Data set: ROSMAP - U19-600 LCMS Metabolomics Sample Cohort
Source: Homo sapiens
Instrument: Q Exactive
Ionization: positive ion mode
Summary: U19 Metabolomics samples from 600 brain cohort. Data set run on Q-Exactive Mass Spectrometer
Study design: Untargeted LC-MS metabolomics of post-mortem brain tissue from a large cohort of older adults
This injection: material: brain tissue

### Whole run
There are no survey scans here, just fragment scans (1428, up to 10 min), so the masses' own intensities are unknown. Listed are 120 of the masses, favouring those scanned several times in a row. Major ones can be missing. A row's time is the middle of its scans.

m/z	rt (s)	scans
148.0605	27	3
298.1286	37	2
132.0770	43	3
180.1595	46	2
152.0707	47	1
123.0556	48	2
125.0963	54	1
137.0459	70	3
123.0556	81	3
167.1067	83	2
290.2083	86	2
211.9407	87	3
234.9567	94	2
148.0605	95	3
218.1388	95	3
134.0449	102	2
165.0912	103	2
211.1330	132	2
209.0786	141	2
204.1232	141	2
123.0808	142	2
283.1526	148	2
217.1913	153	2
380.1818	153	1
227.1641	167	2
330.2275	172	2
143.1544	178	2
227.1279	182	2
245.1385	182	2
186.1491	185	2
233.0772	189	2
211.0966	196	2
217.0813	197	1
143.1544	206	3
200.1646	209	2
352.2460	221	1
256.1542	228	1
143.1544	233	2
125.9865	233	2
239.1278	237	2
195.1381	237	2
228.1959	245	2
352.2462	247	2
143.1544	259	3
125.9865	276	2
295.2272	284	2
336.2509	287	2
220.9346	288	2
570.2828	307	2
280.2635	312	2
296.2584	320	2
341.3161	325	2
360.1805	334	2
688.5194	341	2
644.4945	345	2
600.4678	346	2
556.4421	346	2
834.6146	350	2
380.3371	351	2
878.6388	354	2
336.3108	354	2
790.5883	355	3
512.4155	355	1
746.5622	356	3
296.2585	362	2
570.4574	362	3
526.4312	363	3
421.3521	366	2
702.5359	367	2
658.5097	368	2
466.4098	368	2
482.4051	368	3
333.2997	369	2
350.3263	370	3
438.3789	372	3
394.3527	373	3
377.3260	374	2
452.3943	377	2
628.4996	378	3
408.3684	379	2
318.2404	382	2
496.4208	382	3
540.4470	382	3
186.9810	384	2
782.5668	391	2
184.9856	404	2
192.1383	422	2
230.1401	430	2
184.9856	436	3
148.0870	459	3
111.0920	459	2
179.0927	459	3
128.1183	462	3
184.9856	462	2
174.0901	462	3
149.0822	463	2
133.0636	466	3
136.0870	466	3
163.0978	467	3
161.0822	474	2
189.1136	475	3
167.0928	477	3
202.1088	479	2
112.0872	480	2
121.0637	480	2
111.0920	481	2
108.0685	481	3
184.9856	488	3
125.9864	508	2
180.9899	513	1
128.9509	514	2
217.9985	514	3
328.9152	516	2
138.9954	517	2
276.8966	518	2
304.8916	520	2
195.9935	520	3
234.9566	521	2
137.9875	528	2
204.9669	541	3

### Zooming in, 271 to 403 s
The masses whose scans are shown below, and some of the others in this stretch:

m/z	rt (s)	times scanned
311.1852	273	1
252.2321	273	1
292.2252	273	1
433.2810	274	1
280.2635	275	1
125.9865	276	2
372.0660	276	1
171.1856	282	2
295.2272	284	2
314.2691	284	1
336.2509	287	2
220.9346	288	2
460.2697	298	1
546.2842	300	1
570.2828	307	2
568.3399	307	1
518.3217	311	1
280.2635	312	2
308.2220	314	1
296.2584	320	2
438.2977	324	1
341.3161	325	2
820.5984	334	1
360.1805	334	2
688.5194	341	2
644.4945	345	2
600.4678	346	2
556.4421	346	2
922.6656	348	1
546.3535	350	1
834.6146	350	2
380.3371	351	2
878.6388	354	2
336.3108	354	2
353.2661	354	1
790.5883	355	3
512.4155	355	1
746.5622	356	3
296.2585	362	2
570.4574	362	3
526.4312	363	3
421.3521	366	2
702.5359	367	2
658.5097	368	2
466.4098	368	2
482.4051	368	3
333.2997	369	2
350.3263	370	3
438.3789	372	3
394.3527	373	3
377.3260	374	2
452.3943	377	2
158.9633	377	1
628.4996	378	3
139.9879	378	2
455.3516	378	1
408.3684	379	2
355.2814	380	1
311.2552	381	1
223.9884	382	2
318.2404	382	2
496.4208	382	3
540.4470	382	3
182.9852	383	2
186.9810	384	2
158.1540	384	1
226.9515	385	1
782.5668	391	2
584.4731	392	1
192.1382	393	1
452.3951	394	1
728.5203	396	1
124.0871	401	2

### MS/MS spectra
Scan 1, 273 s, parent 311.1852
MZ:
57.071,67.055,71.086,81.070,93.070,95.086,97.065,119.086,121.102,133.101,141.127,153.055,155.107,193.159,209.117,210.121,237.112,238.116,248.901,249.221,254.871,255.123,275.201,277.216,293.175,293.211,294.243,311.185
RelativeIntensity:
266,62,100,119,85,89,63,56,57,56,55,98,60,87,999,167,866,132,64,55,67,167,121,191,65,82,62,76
Likely formula C17H26O5 ([M+H]+, ion C17H27O5+).
Peak assignments: 57.071: C4H9+; 67.055: C5H7+; 71.086: C5H11+; 81.070: C6H9+; 93.070: C7H9+; 95.086: C7H11+; 97.065: C6H9O+; 119.086: C9H11+ loss of C8H16O5; 121.102: C9H13+ loss of C8H14O5; 133.101: C10H13+ loss of C7H14O5; 141.127: C9H17O+ loss of C8H10O4; 153.055: C8H9O3+ loss of C9H18O2; 155.107: C9H15O2+ loss of C8H12O3; 193.159: C13H21O+ loss of C4H6O4; 209.117: C12H17O3+ loss of C5H10O2; 237.112: C13H17O4+ loss of C4H10O; 255.123: C13H19O5+ loss of C4H8; 293.175: C17H25O4+ loss of H2O; 311.185: C17H27O5+ precursor

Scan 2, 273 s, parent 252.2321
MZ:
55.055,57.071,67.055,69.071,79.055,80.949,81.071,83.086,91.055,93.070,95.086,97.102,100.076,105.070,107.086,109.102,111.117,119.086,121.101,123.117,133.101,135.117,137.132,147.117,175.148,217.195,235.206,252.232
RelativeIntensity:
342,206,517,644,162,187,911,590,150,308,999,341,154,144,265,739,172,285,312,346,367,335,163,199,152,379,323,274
A weak lead: FA 16:2 amide, C16H29NO, [M+H]+.
Peak assignments: 55.055: C4H7+ loss of C12H23NO; 57.071: C4H9+ loss of C12H21NO; 67.055: C5H7+ loss of C11H23NO; 69.071: C5H9+ loss of C11H21NO; 79.055: C6H7+ loss of C10H23NO; 81.071: C6H9+ loss of C10H21NO; 83.086: C6H11+ loss of C10H19NO; 91.055: C7H7+; 93.070: C7H9+ loss of C9H21NO; 95.086: C7H11+ loss of C9H19NO; 97.102: C7H13+ loss of C9H17NO; 100.076: C5H10NO+ loss of C11H20; 105.070: C8H9+; 107.086: C8H11+ loss of C8H19NO; 109.102: C8H13+ loss of C8H17NO; 111.117: C8H15+ loss of C8H15NO; 119.086: C9H11+; 121.101: C9H13+ loss of C7H17NO; 123.117: C9H15+ loss of C7H15NO; 133.101: C10H13+; 135.117: C10H15+ loss of C6H15NO; 137.132: C10H17+ loss of C6H13NO; 175.148: C13H19+; 217.195: C16H25+ loss of H2O + NH3; 235.206: C16H27O+ loss of NH3; 252.232: C16H30NO+ precursor

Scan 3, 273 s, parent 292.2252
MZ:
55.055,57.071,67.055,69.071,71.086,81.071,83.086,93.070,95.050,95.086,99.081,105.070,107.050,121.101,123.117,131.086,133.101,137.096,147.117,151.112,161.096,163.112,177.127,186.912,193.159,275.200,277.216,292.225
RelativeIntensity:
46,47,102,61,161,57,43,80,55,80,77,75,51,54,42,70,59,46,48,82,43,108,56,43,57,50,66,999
Precursor loses NH3 to 275.200. Small ions: 147.117 C11H15+, 137.096 C9H13O+, 99.081 C6H11O+, 95.086 C7H11+, 83.086 C6H11+, 81.071 C6H9+. No confident formula. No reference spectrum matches.

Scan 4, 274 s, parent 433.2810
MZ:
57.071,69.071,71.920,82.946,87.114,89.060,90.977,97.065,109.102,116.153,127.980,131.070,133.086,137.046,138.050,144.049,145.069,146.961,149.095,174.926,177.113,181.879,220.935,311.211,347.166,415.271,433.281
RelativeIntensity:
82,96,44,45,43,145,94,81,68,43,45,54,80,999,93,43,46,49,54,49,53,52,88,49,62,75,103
Ranked ion formulas (unconfirmed): C23H37N4O4+, score 0.70. If right, neutral C23H36N4O4, [M+H]+. Assuming C23H37N4O4+: fragments: 415.271 C23H35N4O3+, 137.046 C5H5N4O+, 131.070 C6H11O3+, 109.102 C8H13+, 97.065 C6H9O+, 69.071 C5H9+, 57.071 C4H9+. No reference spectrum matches.

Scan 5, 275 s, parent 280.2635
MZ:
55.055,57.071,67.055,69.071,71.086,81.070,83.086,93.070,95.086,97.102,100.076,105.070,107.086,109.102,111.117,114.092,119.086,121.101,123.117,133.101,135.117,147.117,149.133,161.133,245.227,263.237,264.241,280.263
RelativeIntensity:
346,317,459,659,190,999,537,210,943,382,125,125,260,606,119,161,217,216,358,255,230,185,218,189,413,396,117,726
A weak lead: FA 18:2 amide, C18H33NO, [M+H]+.
Peak assignments: 55.055: C4H7+; 57.071: C4H9+; 67.055: C5H7+; 69.071: C5H9+; 71.086: C5H11+; 81.070: C6H9+ loss of C12H25NO; 83.086: C6H11+ loss of C12H23NO; 93.070: C7H9+ loss of C11H25NO; 95.086: C7H11+ loss of C11H23NO; 97.102: C7H13+ loss of C11H21NO; 100.076: C5H10NO+ loss of C13H24; 105.070: C8H9+; 107.086: C8H11+ loss of C10H23NO; 109.102: C8H13+ loss of C10H21NO; 111.117: C8H15+ loss of C10H19NO; 114.092: C6H12NO+ loss of C12H22; 119.086: C9H11+; 121.101: C9H13+ loss of C9H21NO; 123.117: C9H15+ loss of C9H19NO; 133.101: C10H13+; 135.117: C10H15+ loss of C8H19NO; 147.117: C11H15+; 149.133: C11H17+ loss of C7H17NO; 245.227: C18H29+ loss of H2O + NH3; 263.237: C18H31O+ loss of NH3; 280.263: C18H34NO+ precursor

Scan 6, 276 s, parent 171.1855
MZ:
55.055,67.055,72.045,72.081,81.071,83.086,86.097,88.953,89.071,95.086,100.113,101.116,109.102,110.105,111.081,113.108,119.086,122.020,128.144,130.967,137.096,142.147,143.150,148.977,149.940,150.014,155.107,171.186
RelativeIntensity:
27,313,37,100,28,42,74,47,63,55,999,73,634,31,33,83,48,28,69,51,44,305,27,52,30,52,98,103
Likely formula C10H22N2 ([M+H]+, ion C10H23N2+).
Peak assignments: 67.055: C5H7+; 72.081: C4H10N+ loss of C6H13N; 83.086: C6H11+ loss of C4H12N2; 86.097: C5H12N+ loss of C5H11N; 100.113: C6H14N+ loss of C4H9N; 113.108: C6H13N2+ loss of C4H10; 128.144: C8H18N+ loss of C2H5N; 171.186: C10H23N2+ precursor

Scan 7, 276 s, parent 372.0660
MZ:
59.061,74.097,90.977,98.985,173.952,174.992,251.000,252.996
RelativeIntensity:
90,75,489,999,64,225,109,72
Reads as inorganic or metal-containing ion. A better scan would help confirm this.

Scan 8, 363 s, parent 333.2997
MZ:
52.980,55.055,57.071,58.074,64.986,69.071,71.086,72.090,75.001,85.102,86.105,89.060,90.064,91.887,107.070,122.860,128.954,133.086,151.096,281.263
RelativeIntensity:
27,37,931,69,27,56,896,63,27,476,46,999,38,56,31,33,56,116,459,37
[M+H]+ of C19H40O4; a weak lead is 2-[2-(2-tridecoxyethoxy)ethoxy]ethanol, CCCCCCCCCCCCCOCCOCCOCCO or something close to it.
Peak assignments: 57.071: C4H9+; 69.071: C5H9+; 71.086: C5H11+; 85.102: C6H13+; 151.096: C6H15O4+ loss of C13H26

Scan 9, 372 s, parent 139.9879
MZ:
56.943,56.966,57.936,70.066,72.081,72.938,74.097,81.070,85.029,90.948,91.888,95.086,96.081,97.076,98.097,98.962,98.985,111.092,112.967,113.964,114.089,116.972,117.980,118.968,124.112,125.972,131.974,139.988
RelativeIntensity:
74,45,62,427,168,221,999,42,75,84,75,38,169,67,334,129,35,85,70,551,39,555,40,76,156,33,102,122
Reads as inorganic or metal-containing ion. A better scan would help confirm this.

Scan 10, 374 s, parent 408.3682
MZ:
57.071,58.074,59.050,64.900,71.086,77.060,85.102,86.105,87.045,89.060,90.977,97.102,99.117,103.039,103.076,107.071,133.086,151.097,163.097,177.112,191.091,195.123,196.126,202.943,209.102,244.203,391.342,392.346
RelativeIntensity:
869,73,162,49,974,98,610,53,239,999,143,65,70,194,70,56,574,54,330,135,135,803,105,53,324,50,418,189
[M+NH4]+ of C22H46O5; a weak lead is 2-[2-[2-(2-tetradecoxyethoxy)ethoxy]ethoxy]ethanol, CCCCCCCCCCCCCCOCCOCCOCCOCCO or something close to it.
Chance of each structure for C22H46O5 [M+NH4]+: 0.20 2-[2-[2-(2-tetradecoxyethoxy)ethoxy]ethoxy]ethanol, CCCCCCCCCCCCCCOCCOCCOCCOCCO; 0.80 not listed
Peak assignments: 57.071: C4H9+; 59.050: C3H7O+; 71.086: C5H11+; 77.060: C3H9O2+; 85.102: C6H13+; 87.045: C4H7O2+; 97.102: C7H13+; 99.117: C7H15+; 103.039: C4H7O3+; 103.076: C5H11O2+; 107.071: C4H11O3+; 151.097: C6H15O4+; 163.097: C7H15O4+; 195.123: C8H19O5+; 391.342: C22H47O5+ loss of NH3

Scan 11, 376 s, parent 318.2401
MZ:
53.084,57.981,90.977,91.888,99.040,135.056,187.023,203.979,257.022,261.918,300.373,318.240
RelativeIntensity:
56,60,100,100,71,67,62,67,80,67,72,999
Ion formula C18H33NNaO2+; adduct and structure open. This ion alone may not settle the call.

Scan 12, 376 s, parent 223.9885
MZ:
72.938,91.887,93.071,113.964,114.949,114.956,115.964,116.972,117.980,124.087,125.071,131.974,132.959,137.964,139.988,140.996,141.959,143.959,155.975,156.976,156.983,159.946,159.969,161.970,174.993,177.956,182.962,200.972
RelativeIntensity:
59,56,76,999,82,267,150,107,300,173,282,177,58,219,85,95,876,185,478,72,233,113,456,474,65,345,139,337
Reads as inorganic or metal-containing ion.

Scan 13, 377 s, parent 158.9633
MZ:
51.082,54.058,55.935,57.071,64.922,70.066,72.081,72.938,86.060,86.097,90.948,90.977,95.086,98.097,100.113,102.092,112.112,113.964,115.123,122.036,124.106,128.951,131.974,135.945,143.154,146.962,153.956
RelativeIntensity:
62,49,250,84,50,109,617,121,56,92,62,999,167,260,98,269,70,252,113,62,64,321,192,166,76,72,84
Reads as salt cluster ion.

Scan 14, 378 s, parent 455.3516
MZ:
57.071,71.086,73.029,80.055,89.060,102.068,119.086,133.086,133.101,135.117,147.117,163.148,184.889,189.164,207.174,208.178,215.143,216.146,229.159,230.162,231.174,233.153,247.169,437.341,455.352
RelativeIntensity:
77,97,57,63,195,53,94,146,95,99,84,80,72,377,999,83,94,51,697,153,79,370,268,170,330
Ion formula probably C30H47O3+.
Chance of each structure for C30H46O3 [M+H]+: 0.14 Abruslactone A, CC12CC(OC1=O)C1(C)CCC3(C)C(=CCC4C5(C)CCC(O)C(C)(C)C5CCC43C)C1C2; 0.86 not listed
Peak assignments: 57.071: C4H9+; 71.086: C5H11+; 73.029: C3H5O2+; 119.086: C9H11+; 133.101: C10H13+; 135.117: C10H15+; 147.117: C11H15+; 163.148: C12H19+; 189.164: C14H21+; 207.174: C14H23O+; 215.143: C15H19O+; 229.159: C16H21O+; 231.174: C16H23O+; 455.352: C30H47O3+ precursor

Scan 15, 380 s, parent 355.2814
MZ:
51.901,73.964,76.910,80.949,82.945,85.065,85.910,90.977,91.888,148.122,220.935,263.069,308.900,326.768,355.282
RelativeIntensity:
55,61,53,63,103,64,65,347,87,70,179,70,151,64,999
Ion formula C19H40NaO4+; adduct and structure open. This ion alone may not settle the call.

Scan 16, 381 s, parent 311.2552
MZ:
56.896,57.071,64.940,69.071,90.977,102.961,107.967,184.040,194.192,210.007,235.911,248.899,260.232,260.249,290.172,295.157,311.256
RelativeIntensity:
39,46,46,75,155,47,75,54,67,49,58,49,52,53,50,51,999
Ion formula C17H36NaO3+; adduct and structure open. This ion alone may not settle the call.

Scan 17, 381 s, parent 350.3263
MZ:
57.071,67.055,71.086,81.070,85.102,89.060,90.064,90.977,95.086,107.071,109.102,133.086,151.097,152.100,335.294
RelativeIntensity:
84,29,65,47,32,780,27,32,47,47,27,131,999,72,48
This mass peaks at the same time as that of scan 8, and together they fit one molecule, C19H40O4, as [M+H]+ there and [M+NH4]+ here. [M+NH4]+ of C19H40O4; a weak lead is 2-[2-(2-tridecoxyethoxy)ethoxy]ethanol, CCCCCCCCCCCCCOCCOCCOCCO or something close to it.
Peak assignments: 57.071: C4H9+; 71.086: C5H11+; 81.070: C6H9+; 95.086: C7H11+; 107.071: C4H11O3+; 151.097: C6H15O4+ loss of C13H29N

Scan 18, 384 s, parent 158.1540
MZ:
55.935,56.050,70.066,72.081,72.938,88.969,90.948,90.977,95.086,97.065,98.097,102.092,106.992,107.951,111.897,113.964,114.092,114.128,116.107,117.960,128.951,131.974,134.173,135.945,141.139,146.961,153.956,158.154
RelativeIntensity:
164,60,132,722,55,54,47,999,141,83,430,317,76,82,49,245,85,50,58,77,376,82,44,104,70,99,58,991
Likely formula C9H19NO ([M+H]+, ion C9H20NO+).

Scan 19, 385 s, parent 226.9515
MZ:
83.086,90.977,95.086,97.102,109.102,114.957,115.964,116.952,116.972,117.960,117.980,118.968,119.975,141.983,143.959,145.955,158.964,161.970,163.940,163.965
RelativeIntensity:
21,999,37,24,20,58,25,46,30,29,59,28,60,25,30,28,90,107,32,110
Reads as salt cluster ion.

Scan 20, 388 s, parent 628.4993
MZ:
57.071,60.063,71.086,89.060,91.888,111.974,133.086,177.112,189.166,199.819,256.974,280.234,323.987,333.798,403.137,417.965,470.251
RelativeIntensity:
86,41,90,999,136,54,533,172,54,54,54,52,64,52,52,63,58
Likely formula C32H66O10 ([M+NH4]+, ion C32H70NO10+). A better scan would help confirm this.
Chance of each structure for C32H66O10 [M+NH4]+: 0.45 CCCCCCCCCCCCCCOCCOCCOCCOCCOCCOCCOCCOCCOCCO; 0.55 not listed
Peak assignments: 57.071: C4H9+; 71.086: C5H11+; 89.060: C4H9O2+; 133.086: C6H13O3+; 177.112: C8H17O4+

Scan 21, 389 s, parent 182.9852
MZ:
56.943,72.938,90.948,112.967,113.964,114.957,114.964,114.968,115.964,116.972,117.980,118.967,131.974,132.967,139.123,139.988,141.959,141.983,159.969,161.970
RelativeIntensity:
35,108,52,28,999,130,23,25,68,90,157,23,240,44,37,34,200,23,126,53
Reads as inorganic or metal-containing ion.

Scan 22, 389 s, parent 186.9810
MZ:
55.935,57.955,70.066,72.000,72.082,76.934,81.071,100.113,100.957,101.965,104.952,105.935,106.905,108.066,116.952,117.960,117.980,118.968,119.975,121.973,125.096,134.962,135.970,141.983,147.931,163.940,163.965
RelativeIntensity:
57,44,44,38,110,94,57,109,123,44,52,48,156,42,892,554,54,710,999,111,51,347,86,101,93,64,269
Reads as inorganic or metal-containing ion.

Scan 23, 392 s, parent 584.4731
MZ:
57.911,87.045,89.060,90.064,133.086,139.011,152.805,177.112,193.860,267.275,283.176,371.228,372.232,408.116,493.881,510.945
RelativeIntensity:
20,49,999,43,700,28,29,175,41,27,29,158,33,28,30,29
[M+NH4]+ of C30H62O9; a weak lead is CCCCCCCCCCCCCCOCCOCCOCCOCCOCCOCCOCCOCCO or something close to it. Class: Organooxygen compounds.
Peak assignments: 87.045: C4H7O2+; 89.060: C4H9O2+; 133.086: C6H13O3+; 177.112: C8H17O4+; 371.228: C16H35O9+

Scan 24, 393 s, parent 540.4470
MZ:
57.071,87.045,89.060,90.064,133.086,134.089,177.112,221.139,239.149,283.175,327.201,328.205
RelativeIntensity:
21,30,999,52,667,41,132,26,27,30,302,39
[M+NH4]+ of C28H58O8; a weak lead is CCCCCCCCCCCCCCOCCOCCOCCOCCOCCOCCOCCO or something close to it.

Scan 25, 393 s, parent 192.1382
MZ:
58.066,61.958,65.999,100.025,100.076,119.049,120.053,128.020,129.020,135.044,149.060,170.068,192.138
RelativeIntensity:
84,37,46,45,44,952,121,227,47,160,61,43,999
Ion formula C12H18NO+; adduct and structure open. A better scan would help confirm this.
Peak assignments: 58.066: C3H8N+ loss of C9H10O; 65.999: C3NO+ loss of C9H18; 100.076: C5H10NO+ loss of C7H8; 119.049: C8H7O+ loss of C4H11N; 192.138: C12H18NO+ precursor

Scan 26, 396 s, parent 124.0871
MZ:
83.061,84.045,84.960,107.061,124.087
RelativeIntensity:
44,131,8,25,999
Ion formula probably C6H10N3+.

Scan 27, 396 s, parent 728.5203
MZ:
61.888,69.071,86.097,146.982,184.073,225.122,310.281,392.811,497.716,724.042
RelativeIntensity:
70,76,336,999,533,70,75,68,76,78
Ion formula probably C38H76NNaO8P+. Class: Glycerophospholipids.
Peak assignments: 69.071: C5H9+; 86.097: C5H12N+; 146.982: C2H5NaO4P+

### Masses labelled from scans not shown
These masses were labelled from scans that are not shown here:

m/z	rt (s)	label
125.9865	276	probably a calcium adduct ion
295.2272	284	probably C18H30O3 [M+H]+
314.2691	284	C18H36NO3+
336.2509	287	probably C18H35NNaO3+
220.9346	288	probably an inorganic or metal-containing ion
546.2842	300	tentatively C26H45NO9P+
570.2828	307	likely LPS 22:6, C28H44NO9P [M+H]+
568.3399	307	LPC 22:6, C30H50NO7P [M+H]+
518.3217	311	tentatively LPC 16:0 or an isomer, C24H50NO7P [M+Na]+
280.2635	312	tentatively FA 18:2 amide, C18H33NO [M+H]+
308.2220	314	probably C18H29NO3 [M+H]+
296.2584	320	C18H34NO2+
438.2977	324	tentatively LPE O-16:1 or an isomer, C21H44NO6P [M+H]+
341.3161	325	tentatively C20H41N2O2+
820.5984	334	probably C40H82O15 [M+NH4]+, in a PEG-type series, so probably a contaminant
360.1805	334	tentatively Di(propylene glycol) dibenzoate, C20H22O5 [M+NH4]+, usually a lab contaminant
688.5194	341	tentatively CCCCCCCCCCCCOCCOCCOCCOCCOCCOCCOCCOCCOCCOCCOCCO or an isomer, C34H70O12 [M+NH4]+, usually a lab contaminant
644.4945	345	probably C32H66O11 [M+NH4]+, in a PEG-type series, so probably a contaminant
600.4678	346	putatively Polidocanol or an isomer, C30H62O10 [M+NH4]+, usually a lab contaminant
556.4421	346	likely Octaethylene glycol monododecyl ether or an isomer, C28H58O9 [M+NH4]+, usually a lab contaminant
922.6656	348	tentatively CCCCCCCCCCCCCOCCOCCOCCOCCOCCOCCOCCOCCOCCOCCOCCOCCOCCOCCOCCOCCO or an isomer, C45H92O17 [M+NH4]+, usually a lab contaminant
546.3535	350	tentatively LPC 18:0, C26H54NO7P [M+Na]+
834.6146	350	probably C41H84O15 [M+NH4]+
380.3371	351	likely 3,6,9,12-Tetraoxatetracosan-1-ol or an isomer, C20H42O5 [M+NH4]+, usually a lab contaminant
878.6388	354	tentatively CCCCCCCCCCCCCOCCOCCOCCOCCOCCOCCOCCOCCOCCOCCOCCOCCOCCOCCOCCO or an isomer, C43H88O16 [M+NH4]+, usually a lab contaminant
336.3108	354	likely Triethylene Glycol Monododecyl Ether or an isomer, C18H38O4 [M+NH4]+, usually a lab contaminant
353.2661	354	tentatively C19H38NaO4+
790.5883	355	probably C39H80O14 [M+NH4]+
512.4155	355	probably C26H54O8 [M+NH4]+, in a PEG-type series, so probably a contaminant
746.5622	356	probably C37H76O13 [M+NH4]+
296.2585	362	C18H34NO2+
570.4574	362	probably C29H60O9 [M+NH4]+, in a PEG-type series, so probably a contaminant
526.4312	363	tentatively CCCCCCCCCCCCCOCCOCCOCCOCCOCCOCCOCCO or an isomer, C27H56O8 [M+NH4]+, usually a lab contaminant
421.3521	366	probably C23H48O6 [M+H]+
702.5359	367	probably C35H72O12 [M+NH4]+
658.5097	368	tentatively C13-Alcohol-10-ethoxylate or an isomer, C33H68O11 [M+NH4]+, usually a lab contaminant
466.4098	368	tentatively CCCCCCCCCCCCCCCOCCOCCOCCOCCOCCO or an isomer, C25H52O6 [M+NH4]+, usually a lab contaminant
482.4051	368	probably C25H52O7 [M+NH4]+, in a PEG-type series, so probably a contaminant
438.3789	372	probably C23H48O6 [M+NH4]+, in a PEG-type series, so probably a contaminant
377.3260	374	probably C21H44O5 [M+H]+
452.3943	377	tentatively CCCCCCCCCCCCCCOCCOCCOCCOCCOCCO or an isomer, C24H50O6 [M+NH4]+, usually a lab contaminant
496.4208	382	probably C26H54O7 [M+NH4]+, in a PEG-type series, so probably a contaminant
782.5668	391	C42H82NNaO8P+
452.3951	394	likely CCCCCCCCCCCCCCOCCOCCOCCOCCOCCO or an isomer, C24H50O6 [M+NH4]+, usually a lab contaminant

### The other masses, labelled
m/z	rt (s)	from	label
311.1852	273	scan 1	probably C17H26O5 [M+H]+
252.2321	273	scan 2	tentatively FA 16:2 amide, C16H29NO [M+H]+
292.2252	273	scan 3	unlabelled
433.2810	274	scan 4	unlabelled
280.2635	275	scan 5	tentatively FA 18:2 amide, C18H33NO [M+H]+
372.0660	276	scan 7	probably an inorganic or metal-containing ion
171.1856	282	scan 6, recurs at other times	probably C10H22N2 [M+H]+ (perhaps background, or a peak's tail)
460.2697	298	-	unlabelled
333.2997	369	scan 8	tentatively 2-[2-(2-tridecoxyethoxy)ethoxy]ethanol or an isomer, C19H40O4 [M+H]+, usually a lab contaminant
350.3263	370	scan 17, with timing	probably [M+NH4]+ of the molecule that gives 333.2997 (tentatively 2-[2-(2-tridecoxyethoxy)ethoxy]ethanol or an isomer), usually a lab contaminant
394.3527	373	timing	probably [M+NH4]+ of the molecule that gives 377.3260 (C21H44O5)
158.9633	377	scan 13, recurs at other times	probably a salt cluster ion (perhaps background, or a peak's tail)
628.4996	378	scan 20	probably C32H66O10 [M+NH4]+, in a PEG-type series, so probably a contaminant
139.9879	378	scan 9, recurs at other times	probably an inorganic or metal-containing ion (perhaps background, or a peak's tail)
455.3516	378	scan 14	tentatively C30H47O3+
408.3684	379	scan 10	tentatively 2-[2-[2-(2-tetradecoxyethoxy)ethoxy]ethoxy]ethanol or an isomer, C22H46O5 [M+NH4]+, usually a lab contaminant
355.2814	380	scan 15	probably C19H40NaO4+
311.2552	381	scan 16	probably C17H36NaO3+
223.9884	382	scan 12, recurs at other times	probably an inorganic or metal-containing ion (perhaps background, or a peak's tail)
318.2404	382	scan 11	probably C18H33NNaO2+
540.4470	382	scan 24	tentatively CCCCCCCCCCCCCCOCCOCCOCCOCCOCCOCCOCCO or an isomer, C28H58O8 [M+NH4]+, usually a lab contaminant
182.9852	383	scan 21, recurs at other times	probably an inorganic or metal-containing ion (perhaps background, or a peak's tail)
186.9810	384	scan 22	probably an inorganic or metal-containing ion
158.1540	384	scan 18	probably C9H19NO [M+H]+
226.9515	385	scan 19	probably a salt cluster ion
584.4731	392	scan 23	tentatively CCCCCCCCCCCCCCOCCOCCOCCOCCOCCOCCOCCOCCO or an isomer, C30H62O9 [M+NH4]+, usually a lab contaminant
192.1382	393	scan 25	probably C12H18NO+
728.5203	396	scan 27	tentatively C38H76NNaO8P+
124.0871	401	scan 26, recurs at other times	tentatively C6H10N3+ (perhaps background, or a peak's tail)

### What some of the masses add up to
- At 369 s, 2 masses probably come from one molecule, tentatively 2-[2-(2-tridecoxyethoxy)ethoxy]ethanol or an isomer (C19H40O4), usually a lab contaminant: 333.2997 [M+H]+ and 350.3263 [M+NH4]+.
- At 374 s, 2 masses probably come from one molecule, C21H44O5: 377.3260 [M+H]+ and 394.3527 [M+NH4]+.